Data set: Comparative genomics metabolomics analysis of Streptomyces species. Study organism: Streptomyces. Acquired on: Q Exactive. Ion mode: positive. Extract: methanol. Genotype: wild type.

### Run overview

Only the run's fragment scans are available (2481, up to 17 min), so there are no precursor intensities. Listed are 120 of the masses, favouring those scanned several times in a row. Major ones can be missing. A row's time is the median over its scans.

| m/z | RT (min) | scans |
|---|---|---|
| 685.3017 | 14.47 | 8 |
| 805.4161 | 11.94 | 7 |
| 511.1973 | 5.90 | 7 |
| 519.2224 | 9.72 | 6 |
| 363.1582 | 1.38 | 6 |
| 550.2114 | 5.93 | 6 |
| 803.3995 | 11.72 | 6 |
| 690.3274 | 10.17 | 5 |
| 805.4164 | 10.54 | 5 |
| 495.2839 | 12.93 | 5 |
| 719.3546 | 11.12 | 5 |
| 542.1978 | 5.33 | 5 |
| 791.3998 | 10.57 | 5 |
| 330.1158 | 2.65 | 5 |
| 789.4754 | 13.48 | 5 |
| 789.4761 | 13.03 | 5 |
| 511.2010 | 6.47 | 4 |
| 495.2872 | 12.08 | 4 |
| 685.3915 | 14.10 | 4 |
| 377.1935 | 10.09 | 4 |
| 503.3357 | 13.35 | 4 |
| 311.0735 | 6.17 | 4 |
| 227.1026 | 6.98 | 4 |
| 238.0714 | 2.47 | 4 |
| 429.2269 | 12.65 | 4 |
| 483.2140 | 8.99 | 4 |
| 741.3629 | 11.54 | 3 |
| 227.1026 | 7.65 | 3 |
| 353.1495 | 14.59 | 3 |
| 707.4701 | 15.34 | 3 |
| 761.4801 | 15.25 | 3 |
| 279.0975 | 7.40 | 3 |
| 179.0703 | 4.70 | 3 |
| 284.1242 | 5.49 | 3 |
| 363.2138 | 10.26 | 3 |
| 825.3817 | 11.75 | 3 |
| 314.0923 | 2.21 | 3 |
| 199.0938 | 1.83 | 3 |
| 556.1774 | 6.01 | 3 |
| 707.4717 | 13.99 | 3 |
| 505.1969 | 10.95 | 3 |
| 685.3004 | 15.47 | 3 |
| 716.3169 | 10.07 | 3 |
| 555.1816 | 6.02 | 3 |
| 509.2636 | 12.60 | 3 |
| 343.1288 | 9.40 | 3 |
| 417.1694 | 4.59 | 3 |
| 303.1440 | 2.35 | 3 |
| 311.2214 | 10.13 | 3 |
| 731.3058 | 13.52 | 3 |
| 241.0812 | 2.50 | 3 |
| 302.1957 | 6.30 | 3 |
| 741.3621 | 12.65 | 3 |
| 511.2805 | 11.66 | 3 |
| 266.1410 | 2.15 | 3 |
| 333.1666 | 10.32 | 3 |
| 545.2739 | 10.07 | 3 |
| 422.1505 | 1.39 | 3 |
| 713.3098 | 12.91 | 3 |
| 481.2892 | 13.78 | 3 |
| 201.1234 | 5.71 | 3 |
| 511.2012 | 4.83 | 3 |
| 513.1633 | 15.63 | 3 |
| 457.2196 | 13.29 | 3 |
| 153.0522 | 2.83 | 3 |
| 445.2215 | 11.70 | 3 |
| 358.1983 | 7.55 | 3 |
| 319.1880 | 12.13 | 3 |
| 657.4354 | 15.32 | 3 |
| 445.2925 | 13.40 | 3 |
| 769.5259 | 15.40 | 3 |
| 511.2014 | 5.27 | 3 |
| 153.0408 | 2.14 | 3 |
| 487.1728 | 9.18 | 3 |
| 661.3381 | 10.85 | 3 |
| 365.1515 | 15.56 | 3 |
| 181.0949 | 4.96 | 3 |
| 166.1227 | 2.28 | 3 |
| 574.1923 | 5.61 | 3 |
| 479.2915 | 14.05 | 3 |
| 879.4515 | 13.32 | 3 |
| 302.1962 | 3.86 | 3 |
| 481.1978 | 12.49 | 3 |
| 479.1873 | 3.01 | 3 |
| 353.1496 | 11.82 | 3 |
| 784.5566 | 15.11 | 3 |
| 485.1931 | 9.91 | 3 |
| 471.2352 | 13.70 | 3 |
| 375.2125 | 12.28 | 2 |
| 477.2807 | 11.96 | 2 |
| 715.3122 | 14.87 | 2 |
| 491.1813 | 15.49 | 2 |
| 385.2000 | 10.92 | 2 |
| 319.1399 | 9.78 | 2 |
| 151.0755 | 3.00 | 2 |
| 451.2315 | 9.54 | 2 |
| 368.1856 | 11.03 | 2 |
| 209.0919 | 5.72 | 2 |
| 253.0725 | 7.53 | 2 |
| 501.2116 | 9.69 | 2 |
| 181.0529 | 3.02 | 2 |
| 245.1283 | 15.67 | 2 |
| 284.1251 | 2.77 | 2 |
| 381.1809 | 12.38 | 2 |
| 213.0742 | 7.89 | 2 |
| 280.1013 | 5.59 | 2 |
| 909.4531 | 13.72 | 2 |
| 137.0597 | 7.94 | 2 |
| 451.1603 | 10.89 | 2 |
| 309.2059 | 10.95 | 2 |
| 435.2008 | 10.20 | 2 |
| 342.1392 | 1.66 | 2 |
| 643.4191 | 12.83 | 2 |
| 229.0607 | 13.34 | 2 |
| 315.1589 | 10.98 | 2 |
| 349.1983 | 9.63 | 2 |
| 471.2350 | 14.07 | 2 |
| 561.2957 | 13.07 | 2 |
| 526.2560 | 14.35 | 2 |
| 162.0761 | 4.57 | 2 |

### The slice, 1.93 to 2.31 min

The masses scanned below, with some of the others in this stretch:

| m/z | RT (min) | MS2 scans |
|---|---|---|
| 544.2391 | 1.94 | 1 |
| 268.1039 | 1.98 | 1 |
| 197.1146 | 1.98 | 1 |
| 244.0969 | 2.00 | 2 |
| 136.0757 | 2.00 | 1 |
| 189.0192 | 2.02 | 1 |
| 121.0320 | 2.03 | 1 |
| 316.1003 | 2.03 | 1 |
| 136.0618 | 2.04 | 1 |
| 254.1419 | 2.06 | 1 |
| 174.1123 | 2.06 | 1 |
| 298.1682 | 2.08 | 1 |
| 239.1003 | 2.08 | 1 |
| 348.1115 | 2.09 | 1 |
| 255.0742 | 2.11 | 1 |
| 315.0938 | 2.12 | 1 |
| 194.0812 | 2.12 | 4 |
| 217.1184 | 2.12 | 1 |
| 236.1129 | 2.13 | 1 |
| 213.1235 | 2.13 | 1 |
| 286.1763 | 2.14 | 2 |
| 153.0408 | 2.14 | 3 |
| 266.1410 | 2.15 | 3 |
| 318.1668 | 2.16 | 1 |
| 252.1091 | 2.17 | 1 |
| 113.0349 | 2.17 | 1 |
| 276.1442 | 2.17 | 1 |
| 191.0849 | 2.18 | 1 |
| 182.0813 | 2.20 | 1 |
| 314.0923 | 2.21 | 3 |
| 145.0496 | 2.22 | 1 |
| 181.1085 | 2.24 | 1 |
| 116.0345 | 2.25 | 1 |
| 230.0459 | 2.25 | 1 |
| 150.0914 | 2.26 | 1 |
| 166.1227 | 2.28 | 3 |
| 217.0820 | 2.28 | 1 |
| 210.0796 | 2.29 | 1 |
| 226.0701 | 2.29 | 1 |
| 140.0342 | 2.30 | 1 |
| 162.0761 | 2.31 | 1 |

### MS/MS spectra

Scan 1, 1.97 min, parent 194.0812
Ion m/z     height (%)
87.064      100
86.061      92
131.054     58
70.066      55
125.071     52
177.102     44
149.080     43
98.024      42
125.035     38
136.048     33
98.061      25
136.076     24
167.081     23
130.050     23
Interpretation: C10H12NO3+; most likely C10H11NO3 as [M+H]+. No structure assigned. Some main peaks are unassigned, so the spectrum may be mixed.

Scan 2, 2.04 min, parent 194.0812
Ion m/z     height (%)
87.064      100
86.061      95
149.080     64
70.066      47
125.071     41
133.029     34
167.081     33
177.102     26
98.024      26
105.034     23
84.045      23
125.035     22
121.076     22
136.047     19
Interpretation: C10H12NO3+; most likely C10H11NO3 as [M+H]+. No structure assigned. Some main peaks are unassigned, so the spectrum may be mixed.

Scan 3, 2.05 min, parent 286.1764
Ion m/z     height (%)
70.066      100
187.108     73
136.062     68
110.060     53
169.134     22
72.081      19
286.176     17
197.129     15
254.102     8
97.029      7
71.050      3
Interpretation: C13H24N3O4+; most likely C13H23N3O4 as [M+H]+. No structure assigned. Confidence 0.97.
Chance of each structure for C13H23N3O4 [M+H]+: Val-Pro-Ala, CC(NC(=O)C1CCCN1C(=O)C(N)C(C)C)C(=O)O, p=0.46; other, p=0.54
Fragment ions: m/z 70.066 C4H8N+; m/z 72.081 C4H10N+; m/z 97.029 C5H5O2+; m/z 110.060 C6H8NO+; m/z 169.134 C9H17N2O+; m/z 187.108 C8H15N2O3+ (loss of C5H9NO); m/z 197.129 C10H17N2O2+ (loss of C3H7NO2); m/z 286.176 C13H24N3O4+ (precursor)

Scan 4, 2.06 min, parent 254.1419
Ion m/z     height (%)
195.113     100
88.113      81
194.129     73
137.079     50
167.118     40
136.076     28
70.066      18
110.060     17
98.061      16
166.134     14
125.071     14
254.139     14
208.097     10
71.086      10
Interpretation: Fragments with one fitting formula: 166.134 C9H16N3+, 88.113 C5H14N+.

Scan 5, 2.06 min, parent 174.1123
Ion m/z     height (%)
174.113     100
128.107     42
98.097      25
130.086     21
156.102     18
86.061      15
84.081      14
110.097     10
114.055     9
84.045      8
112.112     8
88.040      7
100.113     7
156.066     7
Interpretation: Composition C8H16NO3+; not identified further. Confidence 0.99.
Fragment ions: m/z 84.045 C4H6NO+ (loss of C4H10O2); m/z 84.081 C5H10N+ (loss of C3H6O3); m/z 86.061 C4H8NO+ (loss of C4H8O2); m/z 88.040 C3H6NO2+ (loss of C5H10O); m/z 98.097 C6H12N+ (loss of C2H4O3); m/z 100.113 C6H14N+ (loss of C2H2O3); m/z 110.097 C7H12N+ (loss of CH2O2 + H2O); m/z 112.112 C7H14N+ (loss of CH2O3); m/z 114.055 C5H8NO2+ (loss of C3H8O); m/z 128.107 C7H14NO+ (loss of CH2O2); m/z 130.086 C6H12NO2+ (loss of C2H4O); m/z 156.102 C8H14NO2+ (loss of H2O); m/z 174.113 C8H16NO3+ (precursor)

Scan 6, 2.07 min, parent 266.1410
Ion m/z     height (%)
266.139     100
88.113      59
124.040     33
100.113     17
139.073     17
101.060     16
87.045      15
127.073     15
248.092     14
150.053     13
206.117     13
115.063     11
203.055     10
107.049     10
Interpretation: Tentative composition C14H20NO4+. Confidence 0.61.
Fragment ions: m/z 87.045 C4H7O2+; m/z 88.113 C5H14N+; m/z 100.113 C6H14N+; m/z 101.060 C5H9O2+; m/z 107.049 C7H7O+; m/z 124.040 C6H6NO2+; m/z 206.117 C12H16NO2+ (loss of C2H4O2); m/z 266.139 C14H20NO4+ (precursor)

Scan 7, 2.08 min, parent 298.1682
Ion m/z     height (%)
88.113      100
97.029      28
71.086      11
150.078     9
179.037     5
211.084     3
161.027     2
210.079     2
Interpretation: Fragments with one fitting formula: 150.078 C6H8N5+, 97.029 C5H5O2+, 88.113 C5H14N+. Formula candidates: C12H28NO5S+, score 0.46.

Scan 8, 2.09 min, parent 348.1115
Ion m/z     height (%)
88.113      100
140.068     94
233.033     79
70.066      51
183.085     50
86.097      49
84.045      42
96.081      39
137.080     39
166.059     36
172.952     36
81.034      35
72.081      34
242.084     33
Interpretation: Fragments with one fitting formula: 96.081 C6H10N+, 88.113 C5H14N+, 84.045 C4H6NO+.

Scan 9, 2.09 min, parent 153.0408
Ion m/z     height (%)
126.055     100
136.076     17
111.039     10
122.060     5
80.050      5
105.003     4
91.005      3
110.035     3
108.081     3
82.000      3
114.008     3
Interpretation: Tentative composition C5H5N4O2+. A better scan would help confirm this. Some main peaks are unassigned, so the spectrum may be mixed.

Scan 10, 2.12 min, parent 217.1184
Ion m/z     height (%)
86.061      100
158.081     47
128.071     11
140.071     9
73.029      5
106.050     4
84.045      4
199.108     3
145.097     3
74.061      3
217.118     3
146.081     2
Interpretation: C9H17N2O4+; most likely C9H16N2O4 as [M+H]+. No structure assigned. Confidence 0.88. Class: Carboxylic acids and derivatives.
Fragment ions: m/z 73.029 C3H5O2+; m/z 86.061 C4H8NO+; m/z 106.050 C3H8NO3+; m/z 128.071 C6H10NO2+ (loss of C3H7NO2); m/z 140.071 C7H10NO2+ (loss of C2H7NO2); m/z 158.081 C7H12NO3+ (loss of C2H5NO); m/z 217.118 C9H17N2O4+ (precursor)

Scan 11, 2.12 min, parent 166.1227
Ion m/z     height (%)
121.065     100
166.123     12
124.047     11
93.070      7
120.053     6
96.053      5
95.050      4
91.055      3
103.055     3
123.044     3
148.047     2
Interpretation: Composition C10H16NO+; not identified further. Confidence 1.00.
Fragment ions: m/z 93.070 C7H9+ (loss of C3H7NO); m/z 121.065 C8H9O+ (loss of C2H7N); m/z 166.123 C10H16NO+ (precursor)

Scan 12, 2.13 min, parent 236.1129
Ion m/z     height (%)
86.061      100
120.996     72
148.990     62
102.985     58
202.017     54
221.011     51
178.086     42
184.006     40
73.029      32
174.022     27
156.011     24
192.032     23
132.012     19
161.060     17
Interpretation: Tentative composition C9H18NO6+. Some main peaks are unassigned, so the spectrum may be mixed.

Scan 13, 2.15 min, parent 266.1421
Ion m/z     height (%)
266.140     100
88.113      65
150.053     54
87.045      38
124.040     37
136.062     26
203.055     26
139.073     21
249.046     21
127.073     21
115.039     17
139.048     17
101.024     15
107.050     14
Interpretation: Fragments with one fitting formula: 136.062 C5H6N5+, 88.113 C5H14N+, 87.045 C4H7O2+.

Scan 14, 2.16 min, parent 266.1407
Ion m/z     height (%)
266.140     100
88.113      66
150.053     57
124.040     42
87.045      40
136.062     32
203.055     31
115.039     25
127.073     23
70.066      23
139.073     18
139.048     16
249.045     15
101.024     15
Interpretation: Tentative composition C14H20NO4+. Confidence 0.61.
Fragment ions: m/z 70.066 C4H8N+; m/z 87.045 C4H7O2+; m/z 88.113 C5H14N+; m/z 101.024 C4H5O3+; m/z 115.039 C5H7O3+; m/z 124.040 C6H6NO2+; m/z 266.140 C14H20NO4+ (precursor)

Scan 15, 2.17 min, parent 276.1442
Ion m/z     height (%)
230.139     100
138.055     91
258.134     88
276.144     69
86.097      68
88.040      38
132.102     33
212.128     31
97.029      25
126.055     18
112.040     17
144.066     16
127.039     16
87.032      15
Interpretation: Composition C12H22NO6+; not identified further. Confidence 1.00.
Chance of each structure for C12H23NO7 [M+H-H2O]+: CC(C)CC(NC(C=O)C(O)C(O)C(O)CO)C(=O)O, p=0.25; CC(C)CC(NCC(=O)C(O)C(O)C(O)CO)C(=O)O, p=0.06; other, p=0.69
Fragment ions: m/z 86.097 C5H12N+; m/z 88.040 C3H6NO2+; m/z 97.029 C5H5O2+; m/z 112.040 C5H6NO2+; m/z 126.055 C6H8NO2+; m/z 127.039 C6H7O3+; m/z 132.102 C6H14NO2+; m/z 138.055 C7H8NO2+; m/z 144.066 C6H10NO3+; m/z 212.128 C11H18NO3+ (loss of CH2O2 + H2O); m/z 230.139 C11H20NO4+ (loss of CH2O2); m/z 258.134 C12H20NO5+ (loss of H2O); m/z 276.144 C12H22NO6+ (precursor)

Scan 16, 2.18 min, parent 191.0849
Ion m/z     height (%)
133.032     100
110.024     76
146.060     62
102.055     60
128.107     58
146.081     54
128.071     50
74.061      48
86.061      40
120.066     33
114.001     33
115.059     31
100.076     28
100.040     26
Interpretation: Tentative composition C7H15N2O2S+. Confidence 0.60.
Fragment ions: m/z 74.061 C3H8NO+; m/z 86.061 C4H8NO+; m/z 100.040 C4H6NO2+ (loss of C3H9NS); m/z 100.076 C5H10NO+ (loss of C2H5NOS); m/z 102.055 C4H8NO2+ (loss of C3H7NS); m/z 114.001 C4H4NOS+; m/z 128.071 C6H10NO2+ (loss of CH5NS); m/z 128.107 C7H14NO+ (loss of HNOS); m/z 133.032 C5H9O2S+ (loss of C2H6N2)

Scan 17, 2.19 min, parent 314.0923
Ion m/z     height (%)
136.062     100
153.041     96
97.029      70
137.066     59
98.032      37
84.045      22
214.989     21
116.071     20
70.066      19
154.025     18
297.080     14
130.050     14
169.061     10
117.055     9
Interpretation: Tentatively 5'-Deoxy-5'-(methylsulfinyl)adenosine, C[S+]([O-])CC1OC(n2cnc3c(N)ncnc32)C(O)C1O or a related isomer (C11H15N5O4S, [M+H]+). Confidence 0.66. Class: 5'-deoxyribonucleosides.
Chance of each structure for C11H15N5O4S [M+H]+: 5'-Deoxy-5'-(methylsulfinyl)adenosine, C[S+]([O-])CC1OC(n2cnc3c(N)ncnc32)C(O)C1O, p=0.33; other, p=0.67
Fragment ions: m/z 70.066 C4H8N+; m/z 84.045 C4H6NO+; m/z 97.029 C5H5O2+; m/z 116.071 C5H10NO2+; m/z 117.055 C5H9O3+; m/z 130.050 C5H8NO3+; m/z 136.062 C5H6N5+; m/z 153.041 C5H5N4O2+; m/z 154.025 C5H4N3O3+; m/z 169.061 C7H9N2O3+

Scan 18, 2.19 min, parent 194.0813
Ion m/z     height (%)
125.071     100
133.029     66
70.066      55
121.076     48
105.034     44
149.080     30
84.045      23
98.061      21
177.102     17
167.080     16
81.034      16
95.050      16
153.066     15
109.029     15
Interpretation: Tentative composition C10H12NO3+. A better scan would help confirm this. Confidence 0.85.
Fragment ions: m/z 70.066 C4H8N+; m/z 81.034 C5H5O+; m/z 84.045 C4H6NO+; m/z 95.050 C6H7O+ (loss of C4H5NO2); m/z 98.061 C5H8NO+ (loss of C5H4O2); m/z 105.034 C7H5O+ (loss of C3H7NO2); m/z 109.029 C6H5O2+ (loss of C4H7NO); m/z 133.029 C8H5O2+ (loss of C2H7NO)

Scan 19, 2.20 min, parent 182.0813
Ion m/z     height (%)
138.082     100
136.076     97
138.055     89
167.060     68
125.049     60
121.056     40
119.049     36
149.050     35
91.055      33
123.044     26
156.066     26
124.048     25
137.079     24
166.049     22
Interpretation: C9H12NO3+; most likely C9H11NO3 as [M+H]+. No structure assigned. Some main peaks are unassigned, so the spectrum may be mixed.

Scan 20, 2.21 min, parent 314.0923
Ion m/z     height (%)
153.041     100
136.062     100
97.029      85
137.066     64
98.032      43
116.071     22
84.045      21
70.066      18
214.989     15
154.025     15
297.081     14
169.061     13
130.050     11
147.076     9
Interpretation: Tentatively 5'-Deoxy-5'-(methylsulfinyl)adenosine, C[S+]([O-])CC1OC(n2cnc3c(N)ncnc32)C(O)C1O or a related isomer (C11H15N5O4S, [M+H]+). Confidence 0.67.
Chance of each structure for C11H15N5O4S [M+H]+: 5'-Deoxy-5'-(methylsulfinyl)adenosine, C[S+]([O-])CC1OC(n2cnc3c(N)ncnc32)C(O)C1O, p=0.34; other, p=0.66
Fragment ions: m/z 70.066 C4H8N+; m/z 84.045 C4H6NO+; m/z 97.029 C5H5O2+; m/z 116.071 C5H10NO2+; m/z 130.050 C5H8NO3+; m/z 136.062 C5H6N5+; m/z 147.076 C5H11N2O3+; m/z 153.041 C5H5N4O2+; m/z 154.025 C5H4N3O3+; m/z 169.061 C7H9N2O3+

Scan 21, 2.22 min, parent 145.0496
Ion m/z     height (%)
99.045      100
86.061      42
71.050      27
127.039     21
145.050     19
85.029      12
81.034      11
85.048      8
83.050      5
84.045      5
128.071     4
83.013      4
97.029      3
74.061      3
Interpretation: Composition C6H9O4+; not identified further. Confidence 1.00.
Fragment ions: m/z 71.050 C4H7O+ (loss of C2H2O3); m/z 81.034 C5H5O+ (loss of CH2O2 + H2O); m/z 83.050 C5H7O+ (loss of CH2O3); m/z 85.029 C4H5O2+ (loss of C2H4O2); m/z 99.045 C5H7O2+ (loss of CH2O2); m/z 127.039 C6H7O3+ (loss of H2O); m/z 145.050 C6H9O4+ (precursor)

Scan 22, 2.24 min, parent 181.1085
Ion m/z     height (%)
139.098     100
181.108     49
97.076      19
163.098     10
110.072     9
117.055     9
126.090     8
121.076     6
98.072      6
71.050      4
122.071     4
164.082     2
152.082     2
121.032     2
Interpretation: Composition C8H13N4O+; not identified further. Confidence 1.00.
Fragment ions: m/z 71.050 C4H7O+; m/z 97.076 C5H9N2+ (loss of C3H4N2O); m/z 98.072 C4H8N3+ (loss of C4H5NO); m/z 110.072 C5H8N3+ (loss of C3H5NO); m/z 121.076 C7H9N2+ (loss of CH4N2O); m/z 139.098 C6H11N4+ (loss of C2H2O); m/z 163.098 C8H11N4+ (loss of H2O); m/z 181.108 C8H13N4O+ (precursor)

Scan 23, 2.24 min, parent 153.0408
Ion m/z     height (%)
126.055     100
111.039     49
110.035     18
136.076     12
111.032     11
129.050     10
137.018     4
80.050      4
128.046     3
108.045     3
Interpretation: C5H5N4O2+; most likely C5H4N4O2 as [M+H]+. No structure assigned. Some main peaks are unassigned, so the spectrum may be mixed.

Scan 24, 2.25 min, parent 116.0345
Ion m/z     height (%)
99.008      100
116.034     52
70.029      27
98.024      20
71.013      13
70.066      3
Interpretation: C4H6NO3+; most likely C4H5NO3 as [M+H]+. No structure assigned. Confidence 0.95.
Chance of each structure for C4H5NO3 [M+H]+: Maleamic acid, NC(=O)C=CC(=O)O, p=0.35; 1H-pyrrole-2,3,5-triol, Oc1cc(O)c(O)[nH]1, p=0.04; 4-hydroxy-2-oxobut-3-enamide, NC(=O)C(=O)C=CO, p=0.04; other, p=0.57
Fragment ions: m/z 70.029 C3H4NO+ (loss of CH2O2); m/z 71.013 C3H3O2+ (loss of CH3NO); m/z 98.024 C4H4NO2+ (loss of H2O); m/z 99.008 C4H3O3+ (loss of NH3); m/z 116.034 C4H6NO3+ (precursor)

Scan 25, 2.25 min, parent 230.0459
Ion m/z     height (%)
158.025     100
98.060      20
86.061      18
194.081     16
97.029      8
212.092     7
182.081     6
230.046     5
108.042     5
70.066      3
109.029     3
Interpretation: C7H13NNaO4S+; most likely C7H13NO4S as [M+Na]+. No structure assigned. Confidence 0.87. Class: Carboxylic acids and derivatives. Another ion of the same compound would help confirm this.
Fragment ions: m/z 86.061 C4H8NO+; m/z 97.029 C5H5O2+; m/z 98.060 C5H8NO+; m/z 108.042 C4H7NNaO+; m/z 158.025 C4H9NNaO2S+ (loss of C3H4O2); m/z 230.046 C7H13NNaO4S+ (precursor)

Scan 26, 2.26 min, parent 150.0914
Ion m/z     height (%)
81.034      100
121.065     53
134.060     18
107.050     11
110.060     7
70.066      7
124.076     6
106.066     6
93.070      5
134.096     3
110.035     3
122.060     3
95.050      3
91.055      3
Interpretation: Composition C9H12NO+; not identified further. Confidence 0.96.
Fragment ions: m/z 70.066 C4H8N+ (loss of C5H4O); m/z 81.034 C5H5O+ (loss of C4H7N); m/z 93.070 C7H9+ (loss of C2H3NO); m/z 106.066 C7H8N+ (loss of C2H4O); m/z 107.050 C7H7O+ (loss of C2H5N); m/z 110.060 C6H8NO+ (loss of C3H4); m/z 121.065 C8H9O+ (loss of CH3N); m/z 124.076 C7H10NO+ (loss of C2H2); m/z 134.060 C8H8NO+ (loss of CH4)

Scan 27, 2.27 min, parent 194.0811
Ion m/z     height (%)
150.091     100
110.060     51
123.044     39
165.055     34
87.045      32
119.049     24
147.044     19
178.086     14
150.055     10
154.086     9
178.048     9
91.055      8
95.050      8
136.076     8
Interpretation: Composition C10H12NO3+; not identified further. Confidence 0.97.
Fragment ions: m/z 87.045 C4H7O2+; m/z 91.055 C7H7+; m/z 95.050 C6H7O+ (loss of C4H5NO2); m/z 110.060 C6H8NO+ (loss of C4H4O2); m/z 119.049 C8H7O+ (loss of C2H5NO2); m/z 123.044 C7H7O2+ (loss of C3H5NO); m/z 136.076 C8H10NO+ (loss of C2H2O2); m/z 147.044 C9H7O2+ (loss of CH5NO); m/z 150.055 C8H8NO2+ (loss of C2H4O); m/z 150.091 C9H12NO+ (loss of CO2); m/z 165.055 C9H9O3+ (loss of CH3N)

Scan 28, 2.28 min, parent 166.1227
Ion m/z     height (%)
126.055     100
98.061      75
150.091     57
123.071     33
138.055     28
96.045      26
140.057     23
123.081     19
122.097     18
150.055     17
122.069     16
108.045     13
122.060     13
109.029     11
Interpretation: Tentative composition C10H16NO+. Some main peaks are unassigned, so the spectrum may be mixed.

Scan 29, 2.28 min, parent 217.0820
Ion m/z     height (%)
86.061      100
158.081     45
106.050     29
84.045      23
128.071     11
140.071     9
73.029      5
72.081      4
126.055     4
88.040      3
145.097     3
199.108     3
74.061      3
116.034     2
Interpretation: C8H13N2O5+; most likely C8H12N2O5 as [M+H]+. No structure assigned. Confidence 0.79. Class: Carboxylic acids and derivatives.
Chance of each structure: O=C1CCC(C(=O)NC(CO)C(=O)O)N1 as [M+H]+, p=0.32; H-glu-ser-oh, NC(CCC(=O)O)C(=O)NC(CO)C(=O)O as [M+H-H2O]+, p=0.04; other, p=0.64
Fragment ions: m/z 73.029 C3H5O2+; m/z 84.045 C4H6NO+; m/z 86.061 C4H8NO+; m/z 106.050 C3H8NO3+; m/z 128.071 C6H10NO2+ (loss of C2H3NO3); m/z 140.071 C7H10NO2+ (loss of CH3NO3); m/z 158.081 C7H12NO3+ (loss of CHNO2)

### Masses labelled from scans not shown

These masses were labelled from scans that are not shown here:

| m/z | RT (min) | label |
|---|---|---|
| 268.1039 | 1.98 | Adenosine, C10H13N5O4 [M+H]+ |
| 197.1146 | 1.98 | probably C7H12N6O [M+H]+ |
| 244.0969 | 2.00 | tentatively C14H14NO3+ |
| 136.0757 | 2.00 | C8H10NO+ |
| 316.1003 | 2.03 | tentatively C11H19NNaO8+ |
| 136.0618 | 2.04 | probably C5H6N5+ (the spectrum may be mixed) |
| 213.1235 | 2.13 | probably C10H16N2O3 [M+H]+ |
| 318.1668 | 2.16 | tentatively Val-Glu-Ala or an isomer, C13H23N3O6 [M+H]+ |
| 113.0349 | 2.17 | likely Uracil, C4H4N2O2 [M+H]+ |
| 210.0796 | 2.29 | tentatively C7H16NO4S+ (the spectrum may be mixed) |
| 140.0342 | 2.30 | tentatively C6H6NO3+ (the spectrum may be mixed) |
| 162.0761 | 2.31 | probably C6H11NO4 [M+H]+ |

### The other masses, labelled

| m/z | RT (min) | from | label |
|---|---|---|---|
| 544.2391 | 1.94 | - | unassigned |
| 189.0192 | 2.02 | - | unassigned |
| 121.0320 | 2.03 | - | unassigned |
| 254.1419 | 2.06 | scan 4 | unassigned |
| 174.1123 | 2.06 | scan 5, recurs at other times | C8H16NO3+ (perhaps background, or a peak's tail) |
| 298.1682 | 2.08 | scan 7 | unassigned |
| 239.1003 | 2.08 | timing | probably [M+Na]+ of the molecule that gives 217.1184 (C9H16N2O4) |
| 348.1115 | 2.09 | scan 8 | unassigned |
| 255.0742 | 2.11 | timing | probably [M+K]+ of the molecule that gives 217.1184 (C9H16N2O4) |
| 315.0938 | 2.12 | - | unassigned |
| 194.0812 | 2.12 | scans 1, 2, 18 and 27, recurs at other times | probably C10H11NO3 [M+H]+ (the spectrum may be mixed) (perhaps background, or a peak's tail) |
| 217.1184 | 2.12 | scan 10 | probably C9H16N2O4 [M+H]+ |
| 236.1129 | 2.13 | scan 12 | tentatively C9H18NO6+ (the spectrum may be mixed) |
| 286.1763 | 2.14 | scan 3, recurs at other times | probably C13H23N3O4 [M+H]+ (perhaps background, or a peak's tail) |
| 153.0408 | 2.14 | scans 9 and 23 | probably C5H4N4O2 [M+H]+ (the spectrum may be mixed) |
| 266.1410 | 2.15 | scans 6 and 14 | tentatively C14H20NO4+ |
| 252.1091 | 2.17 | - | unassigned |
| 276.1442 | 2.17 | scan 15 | C12H22NO6+ |
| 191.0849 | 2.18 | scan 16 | tentatively C7H15N2O2S+ |
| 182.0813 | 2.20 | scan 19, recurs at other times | probably C9H11NO3 [M+H]+ (the spectrum may be mixed) (perhaps background, or a peak's tail) |
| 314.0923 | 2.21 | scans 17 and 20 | tentatively 5'-Deoxy-5'-(methylsulfinyl)adenosine or an isomer, C11H15N5O4S [M+H]+ |
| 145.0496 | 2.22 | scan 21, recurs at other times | C6H9O4+ (perhaps background, or a peak's tail) |
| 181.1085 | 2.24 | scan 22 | C8H13N4O+ |
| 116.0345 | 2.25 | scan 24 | probably C4H5NO3 [M+H]+ |
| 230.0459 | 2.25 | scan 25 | probably C7H13NO4S [M+Na]+ |
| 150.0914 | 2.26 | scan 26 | C9H12NO+ |
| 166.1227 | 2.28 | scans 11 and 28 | C10H16NO+ |
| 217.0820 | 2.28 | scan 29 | probably C8H12N2O5 [M+H]+ |
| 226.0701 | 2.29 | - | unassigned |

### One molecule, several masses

- At 2.12 min, 3 masses probably come from one molecule, C9H16N2O4: 217.1184 [M+H]+, 239.1003 [M+Na]+ and 255.0742 [M+K]+.